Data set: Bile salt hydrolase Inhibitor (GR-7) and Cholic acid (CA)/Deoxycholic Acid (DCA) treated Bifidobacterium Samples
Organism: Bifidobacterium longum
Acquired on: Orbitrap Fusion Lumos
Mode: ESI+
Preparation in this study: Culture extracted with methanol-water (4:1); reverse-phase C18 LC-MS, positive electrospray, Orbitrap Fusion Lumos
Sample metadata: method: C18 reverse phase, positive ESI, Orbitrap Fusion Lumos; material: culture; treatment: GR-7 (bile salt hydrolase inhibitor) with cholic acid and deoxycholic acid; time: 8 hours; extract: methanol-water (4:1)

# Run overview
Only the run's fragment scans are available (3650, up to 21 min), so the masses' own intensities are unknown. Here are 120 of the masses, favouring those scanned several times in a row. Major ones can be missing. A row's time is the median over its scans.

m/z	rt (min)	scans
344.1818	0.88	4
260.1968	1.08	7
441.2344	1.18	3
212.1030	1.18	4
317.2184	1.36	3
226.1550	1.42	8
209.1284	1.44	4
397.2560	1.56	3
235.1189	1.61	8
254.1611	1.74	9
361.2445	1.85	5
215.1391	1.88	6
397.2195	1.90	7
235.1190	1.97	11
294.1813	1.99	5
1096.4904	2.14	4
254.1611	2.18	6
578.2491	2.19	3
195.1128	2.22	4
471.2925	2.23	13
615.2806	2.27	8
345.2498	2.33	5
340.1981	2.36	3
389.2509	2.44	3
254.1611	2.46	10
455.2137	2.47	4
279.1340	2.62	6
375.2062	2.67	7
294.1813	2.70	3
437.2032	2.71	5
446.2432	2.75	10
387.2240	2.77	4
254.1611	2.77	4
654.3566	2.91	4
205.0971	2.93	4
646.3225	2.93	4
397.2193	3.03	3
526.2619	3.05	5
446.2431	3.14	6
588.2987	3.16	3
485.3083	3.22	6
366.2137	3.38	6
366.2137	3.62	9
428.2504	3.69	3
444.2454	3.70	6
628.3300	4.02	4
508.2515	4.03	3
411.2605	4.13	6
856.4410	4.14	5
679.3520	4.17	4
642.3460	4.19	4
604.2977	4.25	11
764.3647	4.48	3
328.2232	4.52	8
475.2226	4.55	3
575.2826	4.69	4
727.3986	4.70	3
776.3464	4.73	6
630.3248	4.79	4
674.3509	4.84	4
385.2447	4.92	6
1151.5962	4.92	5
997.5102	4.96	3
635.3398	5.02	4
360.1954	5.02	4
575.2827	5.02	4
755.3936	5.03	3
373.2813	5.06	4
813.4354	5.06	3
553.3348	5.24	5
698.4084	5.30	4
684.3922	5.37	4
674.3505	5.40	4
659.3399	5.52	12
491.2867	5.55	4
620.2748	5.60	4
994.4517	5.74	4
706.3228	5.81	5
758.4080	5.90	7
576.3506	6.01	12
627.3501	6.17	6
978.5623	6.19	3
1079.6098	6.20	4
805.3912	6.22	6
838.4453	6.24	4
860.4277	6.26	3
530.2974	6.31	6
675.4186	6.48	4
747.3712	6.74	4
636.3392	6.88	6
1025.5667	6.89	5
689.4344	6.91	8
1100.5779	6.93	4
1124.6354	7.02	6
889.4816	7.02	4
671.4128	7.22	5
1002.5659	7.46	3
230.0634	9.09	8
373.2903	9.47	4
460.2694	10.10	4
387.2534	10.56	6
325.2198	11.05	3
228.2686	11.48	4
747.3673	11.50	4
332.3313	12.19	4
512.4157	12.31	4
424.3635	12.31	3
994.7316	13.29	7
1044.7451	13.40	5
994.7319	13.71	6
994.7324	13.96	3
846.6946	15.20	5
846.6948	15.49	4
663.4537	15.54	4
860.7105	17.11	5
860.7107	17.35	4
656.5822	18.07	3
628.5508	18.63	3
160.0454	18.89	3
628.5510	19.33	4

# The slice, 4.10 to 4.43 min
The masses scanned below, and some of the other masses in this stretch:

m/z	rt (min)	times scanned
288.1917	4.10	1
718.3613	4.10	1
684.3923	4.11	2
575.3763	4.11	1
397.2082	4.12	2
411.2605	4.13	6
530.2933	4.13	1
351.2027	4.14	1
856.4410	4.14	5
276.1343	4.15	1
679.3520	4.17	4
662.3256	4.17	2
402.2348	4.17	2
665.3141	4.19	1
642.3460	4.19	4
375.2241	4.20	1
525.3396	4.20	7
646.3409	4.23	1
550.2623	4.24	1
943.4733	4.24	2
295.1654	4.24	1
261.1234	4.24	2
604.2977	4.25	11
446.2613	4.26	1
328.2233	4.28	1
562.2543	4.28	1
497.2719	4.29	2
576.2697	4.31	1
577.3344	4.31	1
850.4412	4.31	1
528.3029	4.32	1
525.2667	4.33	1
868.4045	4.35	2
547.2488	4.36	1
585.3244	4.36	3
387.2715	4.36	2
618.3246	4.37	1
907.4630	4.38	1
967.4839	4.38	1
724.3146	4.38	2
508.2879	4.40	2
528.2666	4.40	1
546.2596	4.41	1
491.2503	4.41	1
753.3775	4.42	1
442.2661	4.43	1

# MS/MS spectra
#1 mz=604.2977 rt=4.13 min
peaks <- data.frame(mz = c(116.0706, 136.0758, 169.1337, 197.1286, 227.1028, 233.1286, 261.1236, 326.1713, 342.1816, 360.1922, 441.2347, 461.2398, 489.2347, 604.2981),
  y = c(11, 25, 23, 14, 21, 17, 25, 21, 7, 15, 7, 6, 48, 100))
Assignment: Likely beta-casochemotide-1, CC(C)C(NC(=O)C1CCCN1C(=O)C(N)Cc1ccc(O)cc1)C(=O)NC(CCC(=O)O)C(=O)N1CCCC1C(=O)O or a close isomer (C29H41N5O9, [M+H]+). (p = 0.79).
Peaks: m/z 116.0706 C5H10NO2+; m/z 136.0758 C8H10NO+; m/z 169.1337 C9H17N2O+; m/z 197.1286 C10H17N2O2+; m/z 227.1028 C10H15N2O4+; m/z 233.1286 C13H17N2O2+; m/z 261.1236 C14H17N2O3+; m/z 326.1713 C15H24N3O5+; m/z 342.1816 C19H24N3O3+; m/z 360.1922 C19H26N3O4+; m/z 441.2347 C20H33N4O7+; m/z 461.2398 C23H33N4O6+; m/z 489.2347 C24H33N4O7+; m/z 604.2981 precursor

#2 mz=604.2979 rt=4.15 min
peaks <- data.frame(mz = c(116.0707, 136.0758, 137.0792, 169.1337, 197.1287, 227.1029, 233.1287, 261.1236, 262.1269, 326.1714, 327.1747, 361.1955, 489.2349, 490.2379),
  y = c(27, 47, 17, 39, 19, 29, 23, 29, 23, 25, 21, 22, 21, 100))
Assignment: Composition C29H42N5O9+; not identified further. (p = 0.99).
Peaks: m/z 116.0707 C5H10NO2+; m/z 136.0758 C8H10NO+; m/z 169.1337 C9H17N2O+; m/z 197.1287 C10H17N2O2+; m/z 227.1029 C10H15N2O4+; m/z 233.1287 C13H17N2O2+; m/z 261.1236 C14H17N2O3+; m/z 326.1714 C15H24N3O5+; m/z 489.2349 C24H33N4O7+

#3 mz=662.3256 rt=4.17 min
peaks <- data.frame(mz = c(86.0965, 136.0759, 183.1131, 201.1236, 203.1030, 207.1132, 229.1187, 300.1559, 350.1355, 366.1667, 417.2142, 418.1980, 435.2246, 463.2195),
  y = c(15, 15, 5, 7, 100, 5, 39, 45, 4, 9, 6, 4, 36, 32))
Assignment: C29H44N9O9+; most likely C29H43N9O9 as [M+H]+. No structure assigned. This scan alone may not settle the call. (p = 0.92).
Structure candidates for C29H43N9O9 [M+H]+, most likely first: CC(C)CC(NC(=O)CNC(=O)C(Cc1cnc[nH]1)NC(=O)C1CCC(=O)N1)C(=O)N1CCCC1C(=O)NC(CCC(N)=O)C(=O)O (in silico) 0.11; CCC(C)C(NC(=O)CNC(=O)C(Cc1cnc[nH]1)NC(=O)C1CCC(=O)N1)C(=O)N1CCCC1C(=O)NC(CCC(N)=O)C(=O)O (in silico) 0.08; something else 0.81
Peaks: m/z 86.0965 C5H12N+; m/z 136.0759 C8H10NO+; m/z 183.1131 C9H15N2O2+; m/z 201.1236 C9H17N2O3+; m/z 207.1132 C11H15N2O2+

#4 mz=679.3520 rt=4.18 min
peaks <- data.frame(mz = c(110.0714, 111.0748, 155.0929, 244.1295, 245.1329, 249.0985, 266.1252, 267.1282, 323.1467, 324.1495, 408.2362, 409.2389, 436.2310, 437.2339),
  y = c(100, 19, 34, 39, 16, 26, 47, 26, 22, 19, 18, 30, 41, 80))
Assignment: C29H47N10O9+; most likely C29H46N10O9 as [M+H]+. No structure assigned. (p = 0.99).
Peaks: m/z 110.0714 C5H8N3+; m/z 155.0929 C6H11N4O+; m/z 249.0985 C11H13N4O3+; m/z 266.1252 C11H16N5O3+; m/z 324.1495 C22H18N3+; m/z 436.2310 C19H30N7O5+

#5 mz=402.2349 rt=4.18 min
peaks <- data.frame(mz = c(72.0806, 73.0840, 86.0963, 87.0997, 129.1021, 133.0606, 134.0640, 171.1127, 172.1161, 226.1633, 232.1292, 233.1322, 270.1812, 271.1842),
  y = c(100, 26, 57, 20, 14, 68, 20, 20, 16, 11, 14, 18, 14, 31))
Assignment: C17H32N5O6+; most likely C17H31N5O6 as [M+H]+. No structure assigned. (p = 1.00).
Peaks: m/z 72.0806 C4H10N+; m/z 86.0963 C5H12N+; m/z 129.1021 C6H13N2O+; m/z 133.0606 C4H9N2O3+; m/z 171.1127 C8H15N2O2+; m/z 232.1292 C9H18N3O4+; m/z 270.1812 C13H24N3O3+

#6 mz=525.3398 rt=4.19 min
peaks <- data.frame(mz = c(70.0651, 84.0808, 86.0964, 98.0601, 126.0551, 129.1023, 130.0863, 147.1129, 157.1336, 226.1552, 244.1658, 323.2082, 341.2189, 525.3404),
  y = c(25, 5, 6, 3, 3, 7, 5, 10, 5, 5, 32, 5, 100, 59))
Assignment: C25H45N6O6+; most likely C25H44N6O6 as [M+H]+. No structure assigned. (p = 0.99).
Structure candidates for C25H44N6O6 [M+H]+, most likely first: CCC(C)C(NC(=O)C(C)N)C(=O)N1CCCC1C(=O)N1CCCC1C(=O)NC(CCCCN)C(=O)O (in silico) 0.15; CC(C)CC(NC(=O)C(C)N)C(=O)N1CCCC1C(=O)N1CCCC1C(=O)NC(CCCCN)C(=O)O (in silico) 0.09; something else 0.76
Peaks: m/z 70.0651 C4H8N+; m/z 84.0808 C5H10N+; m/z 86.0964 C5H12N+; m/z 129.1023 C6H13N2O+; m/z 130.0863 C6H12NO2+; m/z 147.1129 C6H15N2O2+; m/z 157.1336 C8H17N2O+; m/z 226.1552 C11H20N3O2+; m/z 244.1658 C11H22N3O3+; m/z 323.2082 C16H27N4O3+; m/z 341.2189 C16H29N4O4+; m/z 525.3404 precursor

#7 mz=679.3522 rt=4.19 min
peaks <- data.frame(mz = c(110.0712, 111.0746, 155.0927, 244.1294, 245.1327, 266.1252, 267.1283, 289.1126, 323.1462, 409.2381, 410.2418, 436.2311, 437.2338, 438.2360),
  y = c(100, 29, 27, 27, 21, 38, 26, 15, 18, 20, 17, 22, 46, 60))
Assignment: C29H47N10O9+; most likely C29H46N10O9 as [M+H]+. No structure assigned. (p = 0.95).
Peaks: m/z 110.0712 C5H8N3+; m/z 155.0927 C6H11N4O+; m/z 245.1327 C19H17+; m/z 266.1252 C11H16N5O3+; m/z 289.1126 C8H15N7O5+•; m/z 323.1462 C13H19N6O4+; m/z 410.2418 C20H28N9O+; m/z 438.2360 C21H28N9O2+

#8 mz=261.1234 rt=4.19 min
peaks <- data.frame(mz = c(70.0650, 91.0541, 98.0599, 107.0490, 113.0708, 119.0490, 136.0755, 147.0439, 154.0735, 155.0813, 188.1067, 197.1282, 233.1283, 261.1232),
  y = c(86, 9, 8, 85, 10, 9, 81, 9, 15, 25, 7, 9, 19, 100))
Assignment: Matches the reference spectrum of cyclo(tyrosyl-prolyl). Formula C14H16N2O3, ion [M+H]+, structure O=C1C(Cc2ccc(O)cc2)N=C(O)C2CCCN12. Stereochemistry is not determined.
Peaks: m/z 70.0650 C4H8N+ pyrrolinium (proline/pyrrolidine immonium); m/z 98.0599 C5H8NO+; m/z 107.0490 C7H7O+ hydroxybenzyl; m/z 113.0708 C5H9N2O+; m/z 119.0490 C8H7O+; m/z 136.0755 C8H10NO+ tyrosine immonium; m/z 147.0439 C9H7O2+; m/z 154.0735 C7H10N2O2+•; m/z 155.0813 C7H11N2O2+ from *C1N=C(O)C2CCCN2C1=O; m/z 188.1067 C12H14NO+; m/z 233.1283 C13H17N2O2+; m/z 261.1232 precursor

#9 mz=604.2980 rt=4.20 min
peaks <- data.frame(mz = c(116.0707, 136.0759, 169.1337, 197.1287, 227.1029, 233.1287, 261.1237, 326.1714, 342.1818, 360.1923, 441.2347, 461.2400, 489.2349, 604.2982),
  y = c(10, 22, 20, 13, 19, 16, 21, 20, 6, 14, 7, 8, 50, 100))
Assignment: Likely beta-casochemotide-1, CC(C)C(NC(=O)C1CCCN1C(=O)C(N)Cc1ccc(O)cc1)C(=O)NC(CCC(=O)O)C(=O)N1CCCC1C(=O)O or a close isomer (C29H41N5O9, [M+H]+). (p = 0.79).
Peaks: m/z 116.0707 C5H10NO2+; m/z 136.0759 C8H10NO+; m/z 169.1337 C9H17N2O+; m/z 197.1287 C10H17N2O2+; m/z 227.1029 C10H15N2O4+; m/z 233.1287 C13H17N2O2+; m/z 261.1237 C14H17N2O3+; m/z 326.1714 C15H24N3O5+; m/z 342.1818 C19H24N3O3+; m/z 360.1923 C19H26N3O4+; m/z 441.2347 C20H33N4O7+; m/z 461.2400 C23H33N4O6+; m/z 489.2349 C24H33N4O7+; m/z 604.2982 precursor

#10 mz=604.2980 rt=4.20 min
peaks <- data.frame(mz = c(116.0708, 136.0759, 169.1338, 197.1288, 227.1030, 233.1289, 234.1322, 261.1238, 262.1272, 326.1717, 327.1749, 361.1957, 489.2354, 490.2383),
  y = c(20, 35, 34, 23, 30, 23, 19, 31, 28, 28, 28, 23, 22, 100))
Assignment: Composition C29H42N5O9+; not identified further. (p = 0.99). Likely class: Polypeptides.
Peaks: m/z 116.0708 C5H10NO2+; m/z 136.0759 C8H10NO+; m/z 169.1338 C9H17N2O+; m/z 197.1288 C10H17N2O2+; m/z 227.1030 C10H15N2O4+; m/z 233.1289 C13H17N2O2+; m/z 261.1238 C14H17N2O3+; m/z 326.1717 C15H24N3O5+

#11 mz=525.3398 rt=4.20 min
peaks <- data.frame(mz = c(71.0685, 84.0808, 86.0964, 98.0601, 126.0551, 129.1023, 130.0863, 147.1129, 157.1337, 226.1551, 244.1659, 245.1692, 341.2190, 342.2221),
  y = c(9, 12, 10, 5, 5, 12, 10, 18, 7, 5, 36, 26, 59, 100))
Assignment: C25H45N6O6+; most likely C25H44N6O6 as [M+H]+. No structure assigned. (p = 0.97).
Structure candidates for C25H44N6O6 [M+H]+, most likely first: CCC(C)C(NC(=O)C(C)N)C(=O)N1CCCC1C(=O)N1CCCC1C(=O)NC(CCCCN)C(=O)O (in silico) 0.10; CC(C)CC(NC(=O)C(C)N)C(=O)N1CCCC1C(=O)N1CCCC1C(=O)NC(CCCCN)C(=O)O (in silico) 0.05; something else 0.85
Peaks: m/z 84.0808 C5H10N+; m/z 86.0964 C5H12N+; m/z 98.0601 C5H8NO+; m/z 126.0551 C6H8NO2+; m/z 129.1023 C6H13N2O+; m/z 130.0863 C6H12NO2+; m/z 147.1129 C6H15N2O2+; m/z 157.1337 C8H17N2O+; m/z 226.1551 C11H20N3O2+; m/z 244.1659 C11H22N3O3+; m/z 341.2190 C16H29N4O4+

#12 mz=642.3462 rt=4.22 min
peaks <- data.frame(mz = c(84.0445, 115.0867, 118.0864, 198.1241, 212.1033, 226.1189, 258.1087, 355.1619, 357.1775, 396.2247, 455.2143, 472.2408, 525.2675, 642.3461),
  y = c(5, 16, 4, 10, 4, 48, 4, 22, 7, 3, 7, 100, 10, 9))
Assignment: C28H48N7O10+; most likely C28H47N7O10 as [M+H]+. No structure assigned. (p = 1.00).
Structure candidates for C28H47N7O10 [M+H]+, most likely first: CCC(C)C(NC(=O)CN)C(=O)N1CCCC1C(=O)NC(CCC(N)=O)C(=O)NC(CCC(=O)O)C(=O)NC(C(=O)O)C(C)C (in silico) 0.10; something else 0.90
Peaks: m/z 84.0445 C4H6NO+; m/z 115.0867 C5H11N2O+; m/z 198.1241 C9H16N3O2+; m/z 212.1033 C9H14N3O3+; m/z 226.1189 C10H16N3O3+; m/z 355.1619 C15H23N4O6+; m/z 357.1775 C15H25N4O6+; m/z 455.2143 C20H31N4O8+; m/z 472.2408 C20H34N5O8+; m/z 642.3461 precursor

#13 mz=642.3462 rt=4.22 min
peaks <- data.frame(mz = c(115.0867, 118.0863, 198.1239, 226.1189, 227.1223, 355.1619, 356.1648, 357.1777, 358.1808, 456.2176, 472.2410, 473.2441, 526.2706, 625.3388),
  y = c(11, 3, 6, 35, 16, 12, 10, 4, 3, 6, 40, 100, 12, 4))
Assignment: C28H48N7O10+; most likely C28H47N7O10 as [M+H]+. No structure assigned. (p = 0.93).
Peaks: m/z 115.0867 C5H11N2O+; m/z 198.1239 C9H16N3O2+; m/z 226.1189 C10H16N3O3+; m/z 355.1619 C15H23N4O6+

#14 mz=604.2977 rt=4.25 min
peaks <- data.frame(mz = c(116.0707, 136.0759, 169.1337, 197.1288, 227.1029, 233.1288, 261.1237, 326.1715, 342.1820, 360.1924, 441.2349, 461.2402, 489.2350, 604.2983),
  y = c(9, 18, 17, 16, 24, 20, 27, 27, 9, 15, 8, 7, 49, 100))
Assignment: Likely beta-casochemotide-1, CC(C)C(NC(=O)C1CCCN1C(=O)C(N)Cc1ccc(O)cc1)C(=O)NC(CCC(=O)O)C(=O)N1CCCC1C(=O)O or a close isomer (C29H41N5O9, [M+H]+). (p = 0.79).
Peaks: m/z 116.0707 C5H10NO2+; m/z 136.0759 C8H10NO+; m/z 169.1337 C9H17N2O+; m/z 197.1288 C10H17N2O2+; m/z 227.1029 C10H15N2O4+; m/z 233.1288 C13H17N2O2+; m/z 261.1237 C14H17N2O3+; m/z 326.1715 C15H24N3O5+; m/z 360.1924 C19H26N3O4+; m/z 441.2349 C20H33N4O7+; m/z 461.2402 C23H33N4O6+; m/z 489.2350 C24H33N4O7+; m/z 604.2983 precursor

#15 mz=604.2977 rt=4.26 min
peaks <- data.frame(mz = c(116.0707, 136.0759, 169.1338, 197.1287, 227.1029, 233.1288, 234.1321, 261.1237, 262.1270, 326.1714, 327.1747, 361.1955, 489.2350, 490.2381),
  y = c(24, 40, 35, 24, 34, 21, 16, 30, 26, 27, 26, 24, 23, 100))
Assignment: Composition C29H42N5O9+; not identified further. (p = 0.99). Likely class: Polypeptides.
Peaks: m/z 116.0707 C5H10NO2+; m/z 136.0759 C8H10NO+; m/z 169.1338 C9H17N2O+; m/z 197.1287 C10H17N2O2+; m/z 227.1029 C10H15N2O4+; m/z 233.1288 C13H17N2O2+; m/z 261.1237 C14H17N2O3+; m/z 326.1714 C15H24N3O5+; m/z 489.2350 C24H33N4O7+

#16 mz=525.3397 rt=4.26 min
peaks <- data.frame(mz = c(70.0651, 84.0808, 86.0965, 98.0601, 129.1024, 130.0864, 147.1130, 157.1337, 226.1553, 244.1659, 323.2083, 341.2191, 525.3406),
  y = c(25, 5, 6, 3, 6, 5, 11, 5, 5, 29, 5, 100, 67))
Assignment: C25H45N6O6+; most likely C25H44N6O6 as [M+H]+. No structure assigned. (p = 0.99).
Structure candidates for C25H44N6O6 [M+H]+, most likely first: CCC(C)C(NC(=O)C(C)N)C(=O)N1CCCC1C(=O)N1CCCC1C(=O)NC(CCCCN)C(=O)O (in silico) 0.15; CC(C)CC(NC(=O)C(C)N)C(=O)N1CCCC1C(=O)N1CCCC1C(=O)NC(CCCCN)C(=O)O (in silico) 0.09; something else 0.76
Peaks: m/z 70.0651 C4H8N+; m/z 84.0808 C5H10N+; m/z 86.0965 C5H12N+; m/z 129.1024 C6H13N2O+; m/z 130.0864 C6H12NO2+; m/z 147.1130 C6H15N2O2+; m/z 157.1337 C8H17N2O+; m/z 226.1553 C11H20N3O2+; m/z 244.1659 C11H22N3O3+; m/z 323.2083 C16H27N4O3+; m/z 341.2191 C16H29N4O4+; m/z 525.3406 precursor

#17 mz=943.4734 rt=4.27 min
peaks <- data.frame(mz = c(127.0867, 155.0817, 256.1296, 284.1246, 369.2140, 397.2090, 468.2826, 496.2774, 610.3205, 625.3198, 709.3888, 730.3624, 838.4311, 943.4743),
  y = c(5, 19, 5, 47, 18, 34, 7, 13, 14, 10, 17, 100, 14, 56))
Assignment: Best ion formula, uncertain: C40H67N10O16+. (p = 0.55).
Peaks: m/z 127.0867 C6H11N2O+; m/z 155.0817 C7H11N2O2+; m/z 838.4311 C37H60N9O13+; m/z 943.4743 precursor

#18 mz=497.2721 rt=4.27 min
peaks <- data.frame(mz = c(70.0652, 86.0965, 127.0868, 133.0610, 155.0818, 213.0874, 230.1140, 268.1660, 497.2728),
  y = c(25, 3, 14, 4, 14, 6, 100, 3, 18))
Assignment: [M+H]+ of C22H36N6O7; a weak lead is CCC(C)C(NC(=O)C1CCCN1C(=O)CN)C(=O)N1CCCC1C(=O)NC(CC(N)=O)C(=O)O or something close to it. (p = 0.52). Likely class: Polypeptides.
Structure candidates for C22H36N6O7 [M+H]+, most likely first: CCC(C)C(NC(=O)C1CCCN1C(=O)CN)C(=O)N1CCCC1C(=O)NC(CC(N)=O)C(=O)O 0.20; CC(C)CC(NC(=O)C1CCCN1C(=O)CN)C(=O)N1CCCC1C(=O)NC(CC(N)=O)C(=O)O (in silico) 0.06; something else 0.74
Peaks: m/z 70.0652 C4H8N+; m/z 127.0868 C6H11N2O+; m/z 155.0818 C7H11N2O2+; m/z 230.1140 C9H16N3O4+; m/z 497.2728 precursor

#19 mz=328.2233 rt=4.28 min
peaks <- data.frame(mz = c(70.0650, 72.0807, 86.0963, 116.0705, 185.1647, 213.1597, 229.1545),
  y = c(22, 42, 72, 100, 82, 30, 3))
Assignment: C16H30N3O4+; most likely C16H29N3O4 as [M+H]+. No structure assigned. (p = 0.99).
Structure candidates for C16H29N3O4 [M+H]+, most likely first: Ile-Val-Pro, CCC(C)C(N)C(=O)NC(C(=O)N1CCCC1C(=O)O)C(C)C 0.10; Val-Ile-Pro, CCC(C)C(NC(=O)C(N)C(C)C)C(=O)N1CCCC1C(=O)O 0.08; Leu-Val-Pro, CC(C)CC(N)C(=O)NC(C(=O)N1CCCC1C(=O)O)C(C)C 0.06; Val-Leu-Pro, CC(C)CC(NC(=O)C(N)C(C)C)C(=O)N1CCCC1C(=O)O 0.04; something else 0.72
Peaks: m/z 70.0650 C4H8N+; m/z 72.0807 C4H10N+; m/z 86.0963 C5H12N+; m/z 116.0705 C5H10NO2+; m/z 185.1647 C10H21N2O+; m/z 213.1597 C11H21N2O2+

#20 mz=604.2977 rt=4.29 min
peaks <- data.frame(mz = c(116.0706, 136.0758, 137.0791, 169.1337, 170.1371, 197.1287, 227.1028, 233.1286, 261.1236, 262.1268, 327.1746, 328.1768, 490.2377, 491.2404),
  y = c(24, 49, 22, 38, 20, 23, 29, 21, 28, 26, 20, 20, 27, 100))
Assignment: Likely beta-casochemotide-1, CC(C)C(NC(=O)C1CCCN1C(=O)C(N)Cc1ccc(O)cc1)C(=O)NC(CCC(=O)O)C(=O)N1CCCC1C(=O)O or a close isomer (C29H41N5O9, [M+H]+). (p = 0.72).
Peaks: m/z 116.0706 C5H10NO2+; m/z 136.0758 C8H10NO+; m/z 169.1337 C9H17N2O+; m/z 197.1287 C10H17N2O2+; m/z 227.1028 C10H15N2O4+; m/z 233.1286 C13H17N2O2+; m/z 261.1236 C14H17N2O3+; m/z 327.1746 C24H23O+; m/z 328.1768 C17H22N5O2+; m/z 491.2404 C28H33N3O5+•

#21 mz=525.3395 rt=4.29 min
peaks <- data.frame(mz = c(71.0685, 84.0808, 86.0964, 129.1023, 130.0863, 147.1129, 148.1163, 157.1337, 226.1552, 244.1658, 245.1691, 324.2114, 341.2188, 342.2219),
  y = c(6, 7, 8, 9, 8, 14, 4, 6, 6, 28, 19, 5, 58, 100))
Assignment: C25H45N6O6+; most likely C25H44N6O6 as [M+H]+. No structure assigned. (p = 0.97).
Structure candidates for C25H44N6O6 [M+H]+, most likely first: CCC(C)C(NC(=O)C(C)N)C(=O)N1CCCC1C(=O)N1CCCC1C(=O)NC(CCCCN)C(=O)O (in silico) 0.10; CC(C)CC(NC(=O)C(C)N)C(=O)N1CCCC1C(=O)N1CCCC1C(=O)NC(CCCCN)C(=O)O (in silico) 0.05; something else 0.85
Peaks: m/z 84.0808 C5H10N+; m/z 86.0964 C5H12N+; m/z 129.1023 C6H13N2O+; m/z 130.0863 C6H12NO2+; m/z 147.1129 C6H15N2O2+; m/z 157.1337 C8H17N2O+; m/z 226.1552 C11H20N3O2+; m/z 244.1658 C11H22N3O3+; m/z 341.2188 C16H29N4O4+

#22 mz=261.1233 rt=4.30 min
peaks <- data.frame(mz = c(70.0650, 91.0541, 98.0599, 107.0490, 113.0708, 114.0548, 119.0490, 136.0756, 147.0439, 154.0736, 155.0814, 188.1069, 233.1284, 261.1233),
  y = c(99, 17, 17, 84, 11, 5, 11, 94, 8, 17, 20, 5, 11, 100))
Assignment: [M+H]+ of cyclo(tyrosyl-prolyl) (C14H16N2O3); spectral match. O=C1C(Cc2ccc(O)cc2)N=C(O)C2CCCN12.
Peaks: m/z 70.0650 C4H8N+ pyrrolinium (proline/pyrrolidine immonium); m/z 98.0599 C5H8NO+; m/z 107.0490 C7H7O+ hydroxybenzyl; m/z 113.0708 C5H9N2O+; m/z 119.0490 C8H7O+; m/z 136.0756 C8H10NO+ tyrosine immonium; m/z 147.0439 C9H7O2+; m/z 154.0736 C7H10N2O2+•; m/z 155.0814 C7H11N2O2+ from *C1N=C(O)C2CCCN2C1=O; m/z 188.1069 C12H14NO+; m/z 233.1284 C13H17N2O2+; m/z 261.1233 precursor

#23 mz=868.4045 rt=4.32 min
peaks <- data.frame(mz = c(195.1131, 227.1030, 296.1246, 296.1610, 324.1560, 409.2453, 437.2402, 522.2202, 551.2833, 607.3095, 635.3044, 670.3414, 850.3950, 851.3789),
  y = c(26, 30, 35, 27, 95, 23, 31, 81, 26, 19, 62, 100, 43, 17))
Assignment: Best ion formula, uncertain: C37H58N9O15+. (p = 0.79).
Peaks: m/z 195.1131 C10H15N2O2+; m/z 850.3950 C37H56N9O14+; m/z 851.3789 C37H55N8O15+

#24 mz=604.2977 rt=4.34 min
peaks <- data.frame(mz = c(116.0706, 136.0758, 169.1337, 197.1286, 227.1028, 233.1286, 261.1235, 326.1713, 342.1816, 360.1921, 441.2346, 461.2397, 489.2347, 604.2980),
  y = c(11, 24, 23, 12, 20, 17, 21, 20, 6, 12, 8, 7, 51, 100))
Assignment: Likely beta-casochemotide-1, CC(C)C(NC(=O)C1CCCN1C(=O)C(N)Cc1ccc(O)cc1)C(=O)NC(CCC(=O)O)C(=O)N1CCCC1C(=O)O or a close isomer (C29H41N5O9, [M+H]+). (p = 0.79). Likely class: Polypeptides.
Peaks: m/z 116.0706 C5H10NO2+; m/z 136.0758 C8H10NO+; m/z 169.1337 C9H17N2O+; m/z 197.1286 C10H17N2O2+; m/z 227.1028 C10H15N2O4+; m/z 233.1286 C13H17N2O2+; m/z 261.1235 C14H17N2O3+; m/z 326.1713 C15H24N3O5+; m/z 342.1816 C19H24N3O3+; m/z 360.1921 C19H26N3O4+; m/z 441.2346 C20H33N4O7+; m/z 461.2397 C23H33N4O6+; m/z 489.2347 C24H33N4O7+; m/z 604.2980 precursor

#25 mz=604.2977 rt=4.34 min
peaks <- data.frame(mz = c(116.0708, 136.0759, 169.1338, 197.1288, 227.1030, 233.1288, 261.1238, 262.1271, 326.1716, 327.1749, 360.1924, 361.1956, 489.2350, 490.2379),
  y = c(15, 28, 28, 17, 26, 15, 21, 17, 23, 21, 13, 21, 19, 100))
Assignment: Composition C29H42N5O9+; not identified further. (p = 0.99).
Peaks: m/z 116.0708 C5H10NO2+; m/z 136.0759 C8H10NO+; m/z 169.1338 C9H17N2O+; m/z 197.1288 C10H17N2O2+; m/z 227.1030 C10H15N2O4+; m/z 233.1288 C13H17N2O2+; m/z 261.1238 C14H17N2O3+; m/z 326.1716 C15H24N3O5+; m/z 360.1924 C19H26N3O4+; m/z 489.2350 C24H33N4O7+

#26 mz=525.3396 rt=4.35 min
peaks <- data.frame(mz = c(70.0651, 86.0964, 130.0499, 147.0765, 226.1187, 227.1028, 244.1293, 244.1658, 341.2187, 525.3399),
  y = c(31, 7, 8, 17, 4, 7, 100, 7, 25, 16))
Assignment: C25H45N6O6+; most likely C25H44N6O6 as [M+H]+. No structure assigned. (p = 0.99).
Structure candidates for C25H44N6O6 [M+H]+, most likely first: CCC(C)C(NC(=O)C(C)N)C(=O)N1CCCC1C(=O)N1CCCC1C(=O)NC(CCCCN)C(=O)O (in silico) 0.14; CC(C)CC(NC(=O)C(C)N)C(=O)N1CCCC1C(=O)N1CCCC1C(=O)NC(CCCCN)C(=O)O (in silico) 0.04; something else 0.82
Peaks: m/z 70.0651 C4H8N+; m/z 86.0964 C5H12N+; m/z 130.0499 C5H8NO3+; m/z 147.0765 C5H11N2O3+; m/z 227.1028 C10H15N2O4+; m/z 244.1293 C10H18N3O4+; m/z 244.1658 C11H22N3O3+; m/z 341.2187 C16H29N4O4+; m/z 525.3399 precursor

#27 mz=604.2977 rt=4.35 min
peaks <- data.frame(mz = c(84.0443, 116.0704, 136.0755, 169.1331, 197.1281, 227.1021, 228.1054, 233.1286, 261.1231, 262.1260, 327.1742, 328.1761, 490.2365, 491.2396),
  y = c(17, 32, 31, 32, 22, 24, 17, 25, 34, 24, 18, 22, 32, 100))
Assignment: Likely beta-casochemotide-1, CC(C)C(NC(=O)C1CCCN1C(=O)C(N)Cc1ccc(O)cc1)C(=O)NC(CCC(=O)O)C(=O)N1CCCC1C(=O)O or a close isomer (C29H41N5O9, [M+H]+). (p = 0.71). Likely class: Polypeptides.
Peaks: m/z 84.0443 C4H6NO+; m/z 116.0704 C5H10NO2+; m/z 136.0755 C8H10NO+; m/z 169.1331 C9H17N2O+; m/z 197.1281 C10H17N2O2+; m/z 227.1021 C10H15N2O4+; m/z 233.1286 C13H17N2O2+; m/z 261.1231 C14H17N2O3+; m/z 327.1742 C24H23O+; m/z 491.2396 C25H35N2O8+

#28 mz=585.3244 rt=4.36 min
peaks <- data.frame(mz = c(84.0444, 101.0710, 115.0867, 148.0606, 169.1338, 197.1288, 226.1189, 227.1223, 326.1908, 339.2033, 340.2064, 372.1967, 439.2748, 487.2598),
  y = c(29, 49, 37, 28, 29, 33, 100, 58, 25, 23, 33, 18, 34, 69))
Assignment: [M+H]+ of C26H44N6O9; a weak lead is CC(C)CC(NC(=O)C(CCC(N)=O)NC(=O)C1CCCN1C(=O)C(N)C(C)C)C(=O)NC(CCC(=O)O)C(=O)O or something close to it. (p = 0.52). Likely class: Polypeptides.
Structure candidates for C26H44N6O9 [M+H]+, most likely first: CC(C)CC(NC(=O)C(CCC(N)=O)NC(=O)C1CCCN1C(=O)C(N)C(C)C)C(=O)NC(CCC(=O)O)C(=O)O 0.16; CCC(C)C(NC(=O)C(CCC(N)=O)NC(=O)C1CCCN1C(=O)C(N)C(C)C)C(=O)NC(CCC(=O)O)C(=O)O (in silico) 0.03; something else 0.81
Peaks: m/z 84.0444 C4H6NO+; m/z 101.0710 C4H9N2O+; m/z 115.0867 C5H11N2O+; m/z 148.0606 C5H10NO4+; m/z 169.1338 C9H17N2O+; m/z 197.1288 C10H17N2O2+; m/z 226.1189 C10H16N3O3+; m/z 339.2033 C16H27N4O4+; m/z 372.1967 C13H30N3O9+; m/z 439.2748 C18H39N4O8+

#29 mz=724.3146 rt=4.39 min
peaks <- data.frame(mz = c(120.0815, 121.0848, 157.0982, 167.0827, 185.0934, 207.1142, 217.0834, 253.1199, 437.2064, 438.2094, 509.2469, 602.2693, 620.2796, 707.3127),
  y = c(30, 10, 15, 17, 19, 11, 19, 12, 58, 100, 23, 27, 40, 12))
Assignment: C31H46N7O13+; most likely C31H45N7O13 as [M+H]+. No structure assigned. This scan alone may not settle the call. (p = 0.86).
Peaks: m/z 120.0815 C8H10N+; m/z 217.0834 C9H9N6O+; m/z 253.1199 C13H13N6+; m/z 437.2064 C25H29N2O5+; m/z 438.2094 C18H28N7O6+; m/z 707.3127 C31H45N7O12+•

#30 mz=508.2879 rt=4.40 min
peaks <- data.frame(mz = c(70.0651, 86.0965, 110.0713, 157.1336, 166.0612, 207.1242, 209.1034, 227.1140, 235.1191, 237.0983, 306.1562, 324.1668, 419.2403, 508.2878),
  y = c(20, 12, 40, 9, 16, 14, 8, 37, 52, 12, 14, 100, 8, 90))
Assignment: C23H38N7O6+; most likely C23H37N7O6 as [M+H]+. No structure assigned. (p = 0.93).
Structure candidates for C23H37N7O6 [M+H]+, most likely first: CC(C)CC(NC(=O)C(C)N)C(=O)N1CCCC1C(=O)NC(Cc1c[nH]cn1)C(=O)NC(C)C(=O)O 0.28; CCC(C)C(NC(=O)C(C)N)C(=O)N1CCCC1C(=O)NC(Cc1cnc[nH]1)C(=O)NC(C)C(=O)O (in silico) 0.08; something else 0.64
Peaks: m/z 70.0651 C4H8N+; m/z 86.0965 C5H12N+; m/z 110.0713 C5H8N3+; m/z 157.1336 C8H17N2O+; m/z 166.0612 C7H8N3O2+; m/z 207.1242 C10H15N4O+; m/z 209.1034 C9H13N4O2+; m/z 227.1140 C9H15N4O3+; m/z 235.1191 C11H15N4O2+; m/z 237.0983 C10H13N4O3+; m/z 306.1562 C14H20N5O3+; m/z 324.1668 C14H22N5O4+; m/z 419.2403 C20H31N6O4+; m/z 508.2878 precursor

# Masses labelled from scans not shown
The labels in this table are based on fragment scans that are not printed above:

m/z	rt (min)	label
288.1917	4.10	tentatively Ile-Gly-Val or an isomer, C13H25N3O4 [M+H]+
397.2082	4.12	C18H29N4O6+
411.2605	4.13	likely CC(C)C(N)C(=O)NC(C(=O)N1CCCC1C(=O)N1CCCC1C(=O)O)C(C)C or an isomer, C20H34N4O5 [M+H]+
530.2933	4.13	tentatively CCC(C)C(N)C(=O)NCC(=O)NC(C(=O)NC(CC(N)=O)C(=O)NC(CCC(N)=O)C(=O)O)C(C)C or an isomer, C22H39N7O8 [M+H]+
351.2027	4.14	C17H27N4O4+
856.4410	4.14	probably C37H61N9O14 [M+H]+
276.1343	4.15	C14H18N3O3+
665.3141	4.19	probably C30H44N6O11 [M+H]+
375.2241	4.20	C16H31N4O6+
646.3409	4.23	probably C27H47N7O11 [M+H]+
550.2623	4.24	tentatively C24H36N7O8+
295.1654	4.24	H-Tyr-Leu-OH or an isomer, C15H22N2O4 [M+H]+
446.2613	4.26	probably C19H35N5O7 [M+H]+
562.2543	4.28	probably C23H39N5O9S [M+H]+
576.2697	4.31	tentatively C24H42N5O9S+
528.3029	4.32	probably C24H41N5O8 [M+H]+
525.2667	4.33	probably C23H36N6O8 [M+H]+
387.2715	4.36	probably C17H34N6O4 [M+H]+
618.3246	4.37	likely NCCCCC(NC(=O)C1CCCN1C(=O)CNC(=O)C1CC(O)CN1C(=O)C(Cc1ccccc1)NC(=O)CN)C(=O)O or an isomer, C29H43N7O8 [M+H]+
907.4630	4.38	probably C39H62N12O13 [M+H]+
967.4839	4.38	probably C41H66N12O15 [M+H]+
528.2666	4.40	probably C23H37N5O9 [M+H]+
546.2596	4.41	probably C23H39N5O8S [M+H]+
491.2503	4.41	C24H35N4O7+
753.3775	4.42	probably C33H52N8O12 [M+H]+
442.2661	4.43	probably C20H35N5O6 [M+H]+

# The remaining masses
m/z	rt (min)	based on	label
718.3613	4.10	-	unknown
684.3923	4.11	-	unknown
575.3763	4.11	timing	probably [2M+H]+ of the molecule that gives 288.1917 (tentatively Ile-Gly-Val or an isomer)
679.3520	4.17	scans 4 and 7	probably C29H46N10O9 [M+H]+
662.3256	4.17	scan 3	probably C29H43N9O9 [M+H]+
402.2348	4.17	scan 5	probably C17H31N5O6 [M+H]+
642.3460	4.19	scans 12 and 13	probably C28H47N7O10 [M+H]+
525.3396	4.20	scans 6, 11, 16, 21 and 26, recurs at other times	probably C25H44N6O6 [M+H]+ (perhaps background, or a peak's tail)
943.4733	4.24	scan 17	tentatively C40H67N10O16+
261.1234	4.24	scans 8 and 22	putatively cyclo(tyrosyl-prolyl), C14H16N2O3 [M+H]+
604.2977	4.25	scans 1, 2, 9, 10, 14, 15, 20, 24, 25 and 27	likely beta-casochemotide-1 or an isomer, C29H41N5O9 [M+H]+
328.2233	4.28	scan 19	probably C16H29N3O4 [M+H]+
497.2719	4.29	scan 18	tentatively CCC(C)C(NC(=O)C1CCCN1C(=O)CN)C(=O)N1CCCC1C(=O)NC(CC(N)=O)C(=O)O or an isomer, C22H36N6O7 [M+H]+
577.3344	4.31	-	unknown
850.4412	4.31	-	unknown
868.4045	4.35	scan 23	tentatively C37H58N9O15+
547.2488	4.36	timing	probably [M+Na]+ of the molecule that gives 525.2667 (C23H36N6O8)
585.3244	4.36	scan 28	tentatively CC(C)CC(NC(=O)C(CCC(N)=O)NC(=O)C1CCCN1C(=O)C(N)C(C)C)C(=O)NC(CCC(=O)O)C(=O)O or an isomer, C26H44N6O9 [M+H]+
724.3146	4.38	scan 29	probably C31H45N7O13 [M+H]+
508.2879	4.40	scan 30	probably C23H37N7O6 [M+H]+

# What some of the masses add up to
- At 4.10 min, 2 masses probably come from one molecule, tentatively Ile-Gly-Val or an isomer (C13H25N3O4): 288.1917 [M+H]+ and 575.3763 [2M+H]+.
- At 4.33 min, 2 masses probably come from one molecule, C23H36N6O8: 525.2667 [M+H]+ and 547.2488 [M+Na]+.